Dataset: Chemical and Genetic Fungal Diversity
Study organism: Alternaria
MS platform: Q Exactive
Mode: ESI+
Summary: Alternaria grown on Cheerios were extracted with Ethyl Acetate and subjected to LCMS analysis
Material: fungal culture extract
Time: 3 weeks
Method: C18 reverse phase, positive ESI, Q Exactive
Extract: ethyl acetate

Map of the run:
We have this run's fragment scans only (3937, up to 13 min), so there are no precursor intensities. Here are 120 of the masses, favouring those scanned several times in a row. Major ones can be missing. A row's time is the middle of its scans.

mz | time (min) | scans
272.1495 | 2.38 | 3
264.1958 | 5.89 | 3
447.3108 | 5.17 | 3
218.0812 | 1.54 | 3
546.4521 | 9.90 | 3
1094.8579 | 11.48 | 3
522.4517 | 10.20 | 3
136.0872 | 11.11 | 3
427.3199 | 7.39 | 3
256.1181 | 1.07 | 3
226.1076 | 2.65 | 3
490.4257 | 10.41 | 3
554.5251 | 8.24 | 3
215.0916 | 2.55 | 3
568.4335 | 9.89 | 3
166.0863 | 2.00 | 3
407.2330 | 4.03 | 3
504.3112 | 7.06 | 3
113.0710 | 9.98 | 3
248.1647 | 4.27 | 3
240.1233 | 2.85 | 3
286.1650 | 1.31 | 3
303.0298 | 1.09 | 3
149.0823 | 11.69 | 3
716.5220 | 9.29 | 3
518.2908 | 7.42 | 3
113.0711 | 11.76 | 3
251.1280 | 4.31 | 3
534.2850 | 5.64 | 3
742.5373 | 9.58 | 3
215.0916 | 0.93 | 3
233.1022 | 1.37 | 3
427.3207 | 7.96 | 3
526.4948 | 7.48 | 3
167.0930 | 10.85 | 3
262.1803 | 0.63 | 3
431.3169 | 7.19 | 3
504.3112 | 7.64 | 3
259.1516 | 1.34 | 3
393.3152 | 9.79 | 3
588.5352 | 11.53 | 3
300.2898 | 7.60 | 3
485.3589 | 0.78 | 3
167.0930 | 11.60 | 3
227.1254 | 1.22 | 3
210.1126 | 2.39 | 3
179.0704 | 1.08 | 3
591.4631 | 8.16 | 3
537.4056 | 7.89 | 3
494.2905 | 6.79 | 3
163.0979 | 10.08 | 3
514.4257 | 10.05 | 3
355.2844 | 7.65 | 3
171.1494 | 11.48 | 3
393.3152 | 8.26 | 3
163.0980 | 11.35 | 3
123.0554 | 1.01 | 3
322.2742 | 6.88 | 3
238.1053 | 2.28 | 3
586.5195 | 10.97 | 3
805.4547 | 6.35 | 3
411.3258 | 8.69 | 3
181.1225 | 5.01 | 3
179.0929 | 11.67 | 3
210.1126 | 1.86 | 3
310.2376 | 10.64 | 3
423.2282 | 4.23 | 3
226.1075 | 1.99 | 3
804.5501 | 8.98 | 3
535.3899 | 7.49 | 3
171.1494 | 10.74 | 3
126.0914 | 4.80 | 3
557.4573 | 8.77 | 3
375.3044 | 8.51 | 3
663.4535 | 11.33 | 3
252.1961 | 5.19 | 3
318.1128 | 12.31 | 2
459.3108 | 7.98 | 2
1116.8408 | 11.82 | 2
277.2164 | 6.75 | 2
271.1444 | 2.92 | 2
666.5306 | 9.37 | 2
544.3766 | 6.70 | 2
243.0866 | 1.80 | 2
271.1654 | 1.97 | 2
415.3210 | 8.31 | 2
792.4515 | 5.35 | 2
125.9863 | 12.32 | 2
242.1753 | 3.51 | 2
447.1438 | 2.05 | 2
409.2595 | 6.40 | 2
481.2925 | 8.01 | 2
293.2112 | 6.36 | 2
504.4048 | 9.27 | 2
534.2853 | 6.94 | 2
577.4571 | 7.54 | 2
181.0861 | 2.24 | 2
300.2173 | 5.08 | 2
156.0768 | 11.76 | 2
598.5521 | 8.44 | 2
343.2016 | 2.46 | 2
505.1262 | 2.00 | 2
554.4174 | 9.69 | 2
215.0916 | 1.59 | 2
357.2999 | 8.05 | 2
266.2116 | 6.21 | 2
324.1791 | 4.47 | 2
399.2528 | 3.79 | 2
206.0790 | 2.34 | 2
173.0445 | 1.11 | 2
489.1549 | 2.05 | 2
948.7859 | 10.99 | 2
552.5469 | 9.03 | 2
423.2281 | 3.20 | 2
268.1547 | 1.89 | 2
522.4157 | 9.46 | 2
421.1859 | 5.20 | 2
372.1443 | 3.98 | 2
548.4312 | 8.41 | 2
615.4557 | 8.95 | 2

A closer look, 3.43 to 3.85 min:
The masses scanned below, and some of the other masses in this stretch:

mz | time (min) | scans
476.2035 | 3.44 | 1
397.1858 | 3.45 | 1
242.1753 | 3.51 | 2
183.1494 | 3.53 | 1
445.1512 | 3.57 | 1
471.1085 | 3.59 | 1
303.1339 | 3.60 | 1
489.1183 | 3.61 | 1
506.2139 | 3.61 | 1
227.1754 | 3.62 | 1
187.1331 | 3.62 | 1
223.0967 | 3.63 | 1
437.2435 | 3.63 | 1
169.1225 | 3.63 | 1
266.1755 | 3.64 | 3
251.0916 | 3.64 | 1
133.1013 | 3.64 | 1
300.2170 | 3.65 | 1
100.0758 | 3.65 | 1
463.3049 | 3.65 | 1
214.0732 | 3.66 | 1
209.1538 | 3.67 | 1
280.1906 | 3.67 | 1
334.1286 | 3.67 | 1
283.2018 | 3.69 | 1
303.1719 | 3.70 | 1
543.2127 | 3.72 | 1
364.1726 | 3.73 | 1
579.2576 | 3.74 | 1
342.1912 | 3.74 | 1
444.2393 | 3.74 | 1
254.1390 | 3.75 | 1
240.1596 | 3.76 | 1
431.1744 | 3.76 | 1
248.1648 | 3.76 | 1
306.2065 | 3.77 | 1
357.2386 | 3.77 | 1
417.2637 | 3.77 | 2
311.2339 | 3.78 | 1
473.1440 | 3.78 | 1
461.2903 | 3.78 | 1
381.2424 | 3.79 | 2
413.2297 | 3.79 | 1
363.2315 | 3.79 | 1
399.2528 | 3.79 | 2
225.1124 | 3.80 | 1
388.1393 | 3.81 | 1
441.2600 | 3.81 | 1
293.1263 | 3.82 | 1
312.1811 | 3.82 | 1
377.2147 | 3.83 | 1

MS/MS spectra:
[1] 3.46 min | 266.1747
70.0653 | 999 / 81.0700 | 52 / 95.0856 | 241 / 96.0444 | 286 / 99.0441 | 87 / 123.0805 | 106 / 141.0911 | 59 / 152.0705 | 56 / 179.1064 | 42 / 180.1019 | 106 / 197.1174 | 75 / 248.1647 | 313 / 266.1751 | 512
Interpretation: Ion formula C15H24NO3+; adduct and structure open. Class: Organooxygen compounds.
Annotated peaks:
  70.0653: C4H8N+
  81.0700: C6H9+
  95.0856: C7H11+
  96.0444: C5H6NO+
  99.0441: C5H7O2+
  123.0805: C8H11O+
  141.0911: C8H13O2+
  152.0705: C8H10NO2+
  179.1064: C11H15O2+ (loss of C4H9NO)
  180.1019: C10H14NO2+ (loss of C5H10O)
  197.1174: C11H17O3+ (loss of C4H7N)
  248.1647: C15H22NO2+ (loss of H2O)
  266.1751: precursor

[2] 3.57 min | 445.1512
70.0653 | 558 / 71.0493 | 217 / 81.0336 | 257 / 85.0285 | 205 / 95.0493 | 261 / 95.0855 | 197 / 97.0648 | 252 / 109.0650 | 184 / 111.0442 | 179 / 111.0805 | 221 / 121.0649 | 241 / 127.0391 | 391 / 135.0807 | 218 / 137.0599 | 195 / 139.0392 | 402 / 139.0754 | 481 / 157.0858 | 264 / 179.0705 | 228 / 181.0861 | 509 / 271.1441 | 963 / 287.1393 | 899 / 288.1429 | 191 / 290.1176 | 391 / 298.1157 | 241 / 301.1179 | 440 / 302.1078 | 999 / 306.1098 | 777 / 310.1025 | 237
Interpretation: Small ions: 157.0858 C8H13O3+, 139.0754 C8H11O2+, 139.0392 C7H7O3+, 137.0599 C8H9O2+, 135.0807 C9H11O+, 127.0391 C6H7O3+, 121.0649 C8H9O+, 111.0805 C7H11O+, 111.0442 C6H7O2+, 109.0650 C7H9O+, 97.0648 C6H9O+, 95.0855 C7H11+, 95.0493 C6H7O+, 85.0285 C4H5O2+, 81.0336 C5H5O+, 71.0493 C4H7O+, 70.0653 C4H8N+. Often a marker: 70.0653 (proline immonium); isomers are possible. No formula scored well. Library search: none.

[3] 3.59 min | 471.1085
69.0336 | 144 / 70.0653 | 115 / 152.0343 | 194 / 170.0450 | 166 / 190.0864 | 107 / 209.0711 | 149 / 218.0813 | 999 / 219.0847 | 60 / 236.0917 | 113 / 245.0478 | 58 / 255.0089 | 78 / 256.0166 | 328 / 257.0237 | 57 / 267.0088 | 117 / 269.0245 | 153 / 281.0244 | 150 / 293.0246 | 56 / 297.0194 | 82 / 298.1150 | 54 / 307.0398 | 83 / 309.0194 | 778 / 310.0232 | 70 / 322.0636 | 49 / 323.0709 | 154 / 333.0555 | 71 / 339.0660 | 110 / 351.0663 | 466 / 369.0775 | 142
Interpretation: Likely metal adduct ion.

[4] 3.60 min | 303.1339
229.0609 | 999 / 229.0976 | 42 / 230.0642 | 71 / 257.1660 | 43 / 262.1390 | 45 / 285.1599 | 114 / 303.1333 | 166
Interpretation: Best ion formula, uncertain: C16H19N2O4+.
Annotated peaks:
  229.0609: C12H9N2O3+ (loss of C4H10O)
  229.0976: C13H13N2O2+ (loss of C3H6O2)
  303.1333: precursor

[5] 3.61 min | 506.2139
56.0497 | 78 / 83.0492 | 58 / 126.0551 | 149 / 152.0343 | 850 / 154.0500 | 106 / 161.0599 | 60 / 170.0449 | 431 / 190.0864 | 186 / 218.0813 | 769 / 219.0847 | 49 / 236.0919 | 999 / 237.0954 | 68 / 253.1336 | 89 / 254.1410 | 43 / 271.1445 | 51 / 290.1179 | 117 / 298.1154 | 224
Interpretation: Small ions: 170.0449 C7H8NO4+, 154.0500 C7H8NO3+, 126.0551 C6H8NO2+, 83.0492 C5H7O+, 56.0497 C3H6N+. Tentative formulas, best first: C24H32N3O9+, score 0.33. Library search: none.

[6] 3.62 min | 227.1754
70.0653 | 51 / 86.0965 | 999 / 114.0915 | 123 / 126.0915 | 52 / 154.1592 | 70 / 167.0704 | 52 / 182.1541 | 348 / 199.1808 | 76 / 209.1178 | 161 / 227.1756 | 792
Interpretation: Ion formula C12H23N2O2+; adduct and structure open. Class: Carboxylic acids and derivatives.
Annotated peaks:
  70.0653: C4H8N+
  86.0965: C5H12N+
  114.0915: C6H12NO+
  126.0915: C7H12NO+
  154.1592: C10H20N+ (loss of C2H3NO2)
  182.1541: C11H20NO+ (loss of CH3NO)
  199.1808: C11H23N2O+ (loss of CO)
  227.1756: precursor

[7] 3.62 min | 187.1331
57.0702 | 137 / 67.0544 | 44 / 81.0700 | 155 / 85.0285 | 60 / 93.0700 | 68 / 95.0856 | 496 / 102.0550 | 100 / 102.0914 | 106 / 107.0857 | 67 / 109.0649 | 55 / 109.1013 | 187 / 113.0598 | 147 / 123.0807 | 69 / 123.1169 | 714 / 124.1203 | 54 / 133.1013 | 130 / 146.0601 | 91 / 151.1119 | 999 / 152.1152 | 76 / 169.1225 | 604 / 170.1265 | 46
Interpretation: Likely formula C10H18O3 ([M+H]+, ion C10H19O3+).
Annotated peaks:
  57.0702: C4H9+
  67.0544: C5H7+
  81.0700: C6H9+
  85.0285: C4H5O2+
  93.0700: C7H9+
  95.0856: C7H11+ (loss of C3H8O3)
  107.0857: C8H11+
  109.0649: C7H9O+
  109.1013: C8H13+ (loss of C2H6O3)
  113.0598: C6H9O2+ (loss of C4H10O)
  123.0807: C8H11O+
  123.1169: C9H15+ (loss of CH2O2 + H2O)
  133.1013: C10H13+ (loss of 3 H2O)
  151.1119: C10H15O+ (loss of 2 H2O)
  169.1225: C10H17O2+ (loss of H2O)

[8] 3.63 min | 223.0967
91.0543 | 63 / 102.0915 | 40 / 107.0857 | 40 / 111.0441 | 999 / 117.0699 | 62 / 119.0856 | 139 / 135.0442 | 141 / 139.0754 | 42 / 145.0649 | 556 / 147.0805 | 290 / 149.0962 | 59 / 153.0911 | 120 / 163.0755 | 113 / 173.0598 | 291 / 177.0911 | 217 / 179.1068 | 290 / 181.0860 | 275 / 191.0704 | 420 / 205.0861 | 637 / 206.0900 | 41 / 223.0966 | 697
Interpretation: Ion formula C12H15O4+; adduct and structure open.
Annotated peaks:
  91.0543: C7H7+
  107.0857: C8H11+
  111.0441: C6H7O2+
  117.0699: C9H9+
  119.0856: C9H11+
  135.0442: C8H7O2+ (loss of C4H8O2)
  139.0754: C8H11O2+ (loss of C4H4O2)
  145.0649: C10H9O+ (loss of C2H6O3)
  147.0805: C10H11O+ (loss of C2H4O3)
  149.0962: C10H13O+ (loss of C2H2O3)
  153.0911: C9H13O2+ (loss of C3H2O2)
  163.0755: C10H11O2+ (loss of C2H4O2)
  173.0598: C11H9O2+
  177.0911: C11H13O2+ (loss of CH2O2)
  179.1068: C11H15O2+ (loss of CO2)
  181.0860: C10H13O3+ (loss of C2H2O)
  191.0704: C11H11O3+ (loss of CH4O)
  205.0861: C12H13O3+ (loss of H2O)
  223.0966: precursor

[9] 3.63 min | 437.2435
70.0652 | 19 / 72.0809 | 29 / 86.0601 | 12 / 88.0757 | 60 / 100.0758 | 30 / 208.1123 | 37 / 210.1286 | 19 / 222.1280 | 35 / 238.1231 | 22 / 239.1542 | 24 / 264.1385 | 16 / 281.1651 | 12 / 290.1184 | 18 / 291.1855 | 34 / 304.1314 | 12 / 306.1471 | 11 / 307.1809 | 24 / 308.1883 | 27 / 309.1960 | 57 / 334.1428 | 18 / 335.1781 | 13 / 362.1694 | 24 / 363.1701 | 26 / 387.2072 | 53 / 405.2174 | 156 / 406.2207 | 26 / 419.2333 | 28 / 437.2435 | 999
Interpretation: Best ion formula, uncertain: C26H33N2O4+.
Annotated peaks:
  70.0652: C4H8N+
  72.0809: C4H10N+
  86.0601: C4H8NO+
  88.0757: C4H10NO+
  100.0758: C5H10NO+
  208.1123: C15H14N+
  210.1286: C15H16N+
  222.1280: C16H16N+
  238.1231: C16H16NO+
  239.1542: C16H19N2+
  264.1385: C18H18NO+
  281.1651: C18H21N2O+
  290.1184: C19H16NO2+
  291.1855: C20H23N2+
  307.1809: C20H23N2O+
  308.1883: C20H24N2O+•
  309.1960: C20H25N2O+
  363.1701: C22H23N2O3+ (loss of C4H10O)
  387.2072: C25H27N2O2+
  405.2174: C25H29N2O3+ (loss of CH4O)
  419.2333: C26H31N2O3+ (loss of H2O)
  437.2435: precursor

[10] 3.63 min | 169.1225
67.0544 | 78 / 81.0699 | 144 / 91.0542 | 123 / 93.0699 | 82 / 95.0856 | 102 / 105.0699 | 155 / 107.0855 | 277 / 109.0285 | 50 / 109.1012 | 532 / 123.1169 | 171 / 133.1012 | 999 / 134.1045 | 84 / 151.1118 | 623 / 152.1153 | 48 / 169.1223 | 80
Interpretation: Elutes with scan 7, and together they fit one molecule, C10H18O3, as [M+H]+ there and [M+H-H2O]+ here. The ion is then C10H17O2+.
Annotated peaks:
  67.0544: C5H7+
  81.0699: C6H9+ (loss of C4H8O2)
  91.0542: C7H7+
  93.0699: C7H9+ (loss of C3H8O2)
  95.0856: C7H11+ (loss of C3H6O2)
  105.0699: C8H9+
  107.0855: C8H11+ (loss of C2H6O2)
  109.1012: C8H13+ (loss of C2H4O2)
  123.1169: C9H15+ (loss of CH2O2)
  133.1012: C10H13+ (loss of 2 H2O)
  151.1118: C10H15O+ (loss of H2O)
  169.1223: precursor

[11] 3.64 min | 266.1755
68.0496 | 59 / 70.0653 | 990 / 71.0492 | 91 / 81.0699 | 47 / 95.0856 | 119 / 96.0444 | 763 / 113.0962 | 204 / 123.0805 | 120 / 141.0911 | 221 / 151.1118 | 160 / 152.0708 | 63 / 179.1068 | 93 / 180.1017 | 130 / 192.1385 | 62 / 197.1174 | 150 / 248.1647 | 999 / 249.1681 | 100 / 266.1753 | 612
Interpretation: Ion formula C15H24NO3+; adduct and structure open. Class: Organooxygen compounds.
Annotated peaks:
  68.0496: C4H6N+
  70.0653: C4H8N+
  71.0492: C4H7O+
  81.0699: C6H9+
  95.0856: C7H11+
  96.0444: C5H6NO+
  113.0962: C7H13O+
  123.0805: C8H11O+
  141.0911: C8H13O2+
  151.1118: C10H15O+
  152.0708: C8H10NO2+
  179.1068: C11H15O2+ (loss of C4H9NO)
  180.1017: C10H14NO2+ (loss of C5H10O)
  192.1385: C12H18NO+ (loss of C3H6O2)
  197.1174: C11H17O3+ (loss of C4H7N)
  248.1647: C15H22NO2+ (loss of H2O)
  266.1753: precursor

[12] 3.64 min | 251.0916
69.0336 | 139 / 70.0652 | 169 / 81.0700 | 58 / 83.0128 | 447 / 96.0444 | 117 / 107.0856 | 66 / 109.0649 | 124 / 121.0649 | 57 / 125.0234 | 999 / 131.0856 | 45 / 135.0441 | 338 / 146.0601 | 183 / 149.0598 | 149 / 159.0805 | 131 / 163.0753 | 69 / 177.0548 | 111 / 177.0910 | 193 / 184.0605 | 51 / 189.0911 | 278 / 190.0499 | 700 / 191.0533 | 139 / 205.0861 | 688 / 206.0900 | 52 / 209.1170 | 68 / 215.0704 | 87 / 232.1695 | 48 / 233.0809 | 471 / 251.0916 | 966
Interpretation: Neutral losses: H2O to 233.0809, CH2O2 to 205.0861, C2H2O3 to 177.0910. Small ions: 125.0234 C6H5O3+, 121.0649 C8H9O+, 109.0649 C7H9O+, 107.0856 C8H11+, 96.0444 C5H6NO+, 83.0128 C4H3O2+, 81.0700 C6H9+, 70.0652 C4H8N+, 69.0336 C4H5O+. Often a marker: 70.0652 (proline immonium); isomers are possible. No formula scored well. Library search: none.

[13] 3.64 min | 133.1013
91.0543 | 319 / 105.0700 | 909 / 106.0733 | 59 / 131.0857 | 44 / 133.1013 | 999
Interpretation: Ion formula C10H13+; adduct and structure open.
Annotated peaks:
  91.0543: C7H7+ (loss of C3H6)
  105.0700: C8H9+ (loss of C2H4)
  133.1013: precursor

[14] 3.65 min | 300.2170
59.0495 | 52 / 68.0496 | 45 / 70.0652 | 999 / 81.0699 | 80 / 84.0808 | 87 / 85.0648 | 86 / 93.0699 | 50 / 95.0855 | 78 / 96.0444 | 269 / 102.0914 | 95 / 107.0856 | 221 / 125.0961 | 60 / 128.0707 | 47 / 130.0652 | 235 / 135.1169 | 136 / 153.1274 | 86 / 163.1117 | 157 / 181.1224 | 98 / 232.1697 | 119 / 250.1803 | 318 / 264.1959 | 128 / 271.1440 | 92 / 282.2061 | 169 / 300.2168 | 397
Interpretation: Likely formula C16H29NO4 ([M+H]+, ion C16H30NO4+).
Annotated peaks:
  59.0495: C3H7O+
  68.0496: C4H6N+
  70.0652: C4H8N+
  81.0699: C6H9+
  84.0808: C5H10N+
  85.0648: C5H9O+
  93.0699: C7H9+
  95.0855: C7H11+
  96.0444: C5H6NO+
  102.0914: C5H12NO+
  107.0856: C8H11+
  125.0961: C8H13O+
  128.0707: C6H10NO2+
  130.0652: C9H8N+
  135.1169: C10H15+
  153.1274: C10H17O+
  163.1117: C11H15O+
  181.1224: C11H17O2+
  232.1697: C15H22NO+
  250.1803: C15H24NO2+
  264.1959: C16H26NO2+ (loss of 2 H2O)
  282.2061: C16H28NO3+ (loss of H2O)
  300.2168: precursor

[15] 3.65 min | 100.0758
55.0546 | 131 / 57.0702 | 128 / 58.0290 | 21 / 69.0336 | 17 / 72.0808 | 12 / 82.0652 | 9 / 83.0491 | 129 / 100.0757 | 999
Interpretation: Ion formula C5H10NO+; adduct and structure open.
Annotated peaks:
  55.0546: C4H7+ (loss of CH3NO)
  57.0702: C4H9+ (loss of HNCO)
  58.0290: C2H4NO+ (loss of C3H6)
  69.0336: C4H5O+ (loss of CH5N)
  72.0808: C4H10N+ (loss of CO)
  82.0652: C5H8N+ (loss of H2O)
  83.0491: C5H7O+ (loss of NH3)
  100.0757: precursor

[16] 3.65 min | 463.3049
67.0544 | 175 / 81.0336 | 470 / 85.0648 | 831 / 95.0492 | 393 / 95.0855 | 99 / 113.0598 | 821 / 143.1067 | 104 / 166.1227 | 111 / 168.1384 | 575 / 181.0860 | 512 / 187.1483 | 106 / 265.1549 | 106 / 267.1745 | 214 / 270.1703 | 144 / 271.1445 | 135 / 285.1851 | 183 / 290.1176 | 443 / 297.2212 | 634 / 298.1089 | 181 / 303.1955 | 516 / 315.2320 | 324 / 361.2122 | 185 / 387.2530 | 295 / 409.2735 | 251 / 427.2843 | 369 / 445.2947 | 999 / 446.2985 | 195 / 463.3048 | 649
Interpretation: Ion formula C27H43O6+; adduct and structure open.
Annotated peaks:
  67.0544: C5H7+
  81.0336: C5H5O+
  85.0648: C5H9O+
  95.0492: C6H7O+
  95.0855: C7H11+
  113.0598: C6H9O2+
  143.1067: C8H15O2+
  181.0860: C10H13O3+
  187.1483: C14H19+
  285.1851: C19H25O2+
  297.2212: C21H29O+
  303.1955: C19H27O3+
  315.2320: C21H31O2+
  387.2530: C24H35O4+ (loss of C3H8O2)
  409.2735: C27H37O3+ (loss of 3 H2O)
  427.2843: C27H39O4+ (loss of 2 H2O)
  445.2947: C27H41O5+ (loss of H2O)
  463.3048: precursor

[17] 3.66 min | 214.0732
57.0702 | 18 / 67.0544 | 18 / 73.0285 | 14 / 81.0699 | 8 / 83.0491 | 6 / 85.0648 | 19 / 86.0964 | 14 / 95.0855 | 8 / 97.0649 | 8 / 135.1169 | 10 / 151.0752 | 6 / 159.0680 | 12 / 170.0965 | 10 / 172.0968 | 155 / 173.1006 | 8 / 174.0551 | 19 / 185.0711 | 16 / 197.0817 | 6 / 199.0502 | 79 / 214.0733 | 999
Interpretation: Small ions: 97.0649 C6H9O+, 86.0964 C5H12N+, 85.0648 C5H9O+, 81.0699 C6H9+, 67.0544 C5H7+, 57.0702 C4H9+. No formula scored well. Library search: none.

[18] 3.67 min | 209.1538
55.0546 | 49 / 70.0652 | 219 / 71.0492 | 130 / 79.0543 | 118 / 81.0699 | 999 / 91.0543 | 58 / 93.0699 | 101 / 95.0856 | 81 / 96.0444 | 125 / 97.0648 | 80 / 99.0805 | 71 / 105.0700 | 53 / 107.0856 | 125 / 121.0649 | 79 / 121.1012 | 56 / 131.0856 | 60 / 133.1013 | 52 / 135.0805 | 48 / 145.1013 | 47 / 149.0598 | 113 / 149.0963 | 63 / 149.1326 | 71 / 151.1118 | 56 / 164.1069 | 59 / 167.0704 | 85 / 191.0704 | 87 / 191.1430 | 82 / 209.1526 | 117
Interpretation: Small ions: 164.1069 C10H14NO+, 151.1118 C10H15O+, 149.1326 C11H17+, 149.0963 C10H13O+, 133.1013 C10H13+, 121.1012 C9H13+, 121.0649 C8H9O+, 107.0856 C8H11+, 105.0700 C8H9+, 99.0805 C6H11O+, 97.0648 C6H9O+, 95.0856 C7H11+, 93.0699 C7H9+, 91.0543 C7H7+, 81.0699 C6H9+, 79.0543 C6H7+, 71.0492 C4H7O+. No formula scored well. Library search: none.

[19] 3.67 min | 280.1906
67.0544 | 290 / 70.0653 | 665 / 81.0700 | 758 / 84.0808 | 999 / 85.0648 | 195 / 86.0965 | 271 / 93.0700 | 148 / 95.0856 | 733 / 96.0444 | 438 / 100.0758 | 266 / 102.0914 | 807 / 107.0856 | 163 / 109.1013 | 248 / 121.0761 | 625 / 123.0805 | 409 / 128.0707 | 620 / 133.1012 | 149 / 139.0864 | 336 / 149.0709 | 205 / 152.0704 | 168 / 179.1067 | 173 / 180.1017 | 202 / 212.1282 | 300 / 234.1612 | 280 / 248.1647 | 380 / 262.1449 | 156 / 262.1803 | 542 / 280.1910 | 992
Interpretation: Ion formula C16H26NO3+; adduct and structure open.
Annotated peaks:
  67.0544: C5H7+
  70.0653: C4H8N+
  81.0700: C6H9+
  84.0808: C5H10N+
  85.0648: C5H9O+
  86.0965: C5H12N+
  93.0700: C7H9+
  95.0856: C7H11+
  96.0444: C5H6NO+
  100.0758: C5H10NO+
  102.0914: C5H12NO+
  107.0856: C8H11+
  109.1013: C8H13+
  123.0805: C8H11O+
  128.0707: C6H10NO2+
  133.1012: C10H13+
  152.0704: C8H10NO2+
  179.1067: C11H15O2+
  180.1017: C10H14NO2+
  212.1282: C11H18NO3+ (loss of C5H8)
  234.1612: C15H22O2+•
  248.1647: C15H22NO2+ (loss of CH4O)
  262.1803: C16H24NO2+ (loss of H2O)
  280.1910: precursor

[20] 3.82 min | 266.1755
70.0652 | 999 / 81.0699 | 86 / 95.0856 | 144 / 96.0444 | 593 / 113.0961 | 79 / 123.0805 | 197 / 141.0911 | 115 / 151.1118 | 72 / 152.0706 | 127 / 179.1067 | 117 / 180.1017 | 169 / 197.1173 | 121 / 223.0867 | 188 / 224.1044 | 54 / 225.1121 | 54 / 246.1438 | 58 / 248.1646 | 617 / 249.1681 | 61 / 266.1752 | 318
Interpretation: Ion formula C15H24NO3+; adduct and structure open. Class: Organooxygen compounds.
Annotated peaks:
  70.0652: C4H8N+
  81.0699: C6H9+
  95.0856: C7H11+
  96.0444: C5H6NO+
  113.0961: C7H13O+
  123.0805: C8H11O+
  141.0911: C8H13O2+
  151.1118: C10H15O+
  152.0706: C8H10NO2+
  179.1067: C11H15O2+ (loss of C4H9NO)
  180.1017: C10H14NO2+ (loss of C5H10O)
  197.1173: C11H17O3+ (loss of C4H7N)
  248.1646: C15H22NO2+ (loss of H2O)
  266.1752: precursor

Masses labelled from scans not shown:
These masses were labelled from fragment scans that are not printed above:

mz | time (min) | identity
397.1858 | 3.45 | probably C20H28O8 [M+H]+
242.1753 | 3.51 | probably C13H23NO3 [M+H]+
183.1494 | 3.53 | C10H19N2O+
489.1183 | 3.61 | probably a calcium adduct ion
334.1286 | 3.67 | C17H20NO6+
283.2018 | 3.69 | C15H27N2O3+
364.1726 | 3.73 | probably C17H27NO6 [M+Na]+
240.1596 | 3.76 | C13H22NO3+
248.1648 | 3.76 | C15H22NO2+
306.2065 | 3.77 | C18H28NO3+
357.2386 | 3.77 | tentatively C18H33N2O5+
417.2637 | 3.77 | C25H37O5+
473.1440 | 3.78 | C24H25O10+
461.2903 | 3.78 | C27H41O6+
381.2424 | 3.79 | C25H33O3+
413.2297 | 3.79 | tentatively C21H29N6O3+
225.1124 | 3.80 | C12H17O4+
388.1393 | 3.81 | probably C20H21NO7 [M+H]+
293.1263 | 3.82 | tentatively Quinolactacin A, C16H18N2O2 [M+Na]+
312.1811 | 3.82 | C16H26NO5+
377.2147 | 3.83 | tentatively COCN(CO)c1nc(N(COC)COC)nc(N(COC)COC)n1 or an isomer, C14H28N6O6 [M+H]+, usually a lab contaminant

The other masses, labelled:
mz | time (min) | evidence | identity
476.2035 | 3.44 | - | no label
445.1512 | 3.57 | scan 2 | no label
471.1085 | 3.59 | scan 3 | probably a metal adduct ion
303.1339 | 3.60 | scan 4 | tentatively C16H19N2O4+
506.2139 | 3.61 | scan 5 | no label
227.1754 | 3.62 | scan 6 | C12H23N2O2+
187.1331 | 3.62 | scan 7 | probably C10H18O3 [M+H]+
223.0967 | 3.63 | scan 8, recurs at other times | C12H15O4+ (perhaps background, or a peak's tail)
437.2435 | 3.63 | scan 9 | tentatively C26H33N2O4+
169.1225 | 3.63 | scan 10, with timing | probably [M+H-H2O]+ of the molecule that gives 187.1331 (C10H18O3)
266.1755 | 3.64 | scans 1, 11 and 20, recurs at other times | C15H24NO3+ (perhaps background, or a peak's tail)
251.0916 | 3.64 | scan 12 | no label
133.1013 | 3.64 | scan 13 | C10H13+
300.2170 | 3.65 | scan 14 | probably C16H29NO4 [M+H]+
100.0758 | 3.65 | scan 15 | C5H10NO+
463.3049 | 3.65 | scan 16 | C27H43O6+
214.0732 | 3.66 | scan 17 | no label
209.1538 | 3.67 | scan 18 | no label
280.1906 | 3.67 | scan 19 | C16H26NO3+
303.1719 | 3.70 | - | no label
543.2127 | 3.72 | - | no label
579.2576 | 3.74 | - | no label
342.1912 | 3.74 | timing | probably [M+H]+ of the molecule that gives 364.1726 (C17H27NO6)
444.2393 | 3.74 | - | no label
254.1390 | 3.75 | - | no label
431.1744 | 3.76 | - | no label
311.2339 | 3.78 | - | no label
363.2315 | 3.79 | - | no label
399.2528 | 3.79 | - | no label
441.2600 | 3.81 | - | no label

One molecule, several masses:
- At 3.62 min, 2 masses probably come from one molecule, C10H18O3: 187.1331 [M+H]+ and 169.1225 [M+H-H2O]+.
- At 3.73 min, 2 masses probably come from one molecule, C17H27NO6: 364.1726 [M+Na]+ and 342.1912 [M+H]+.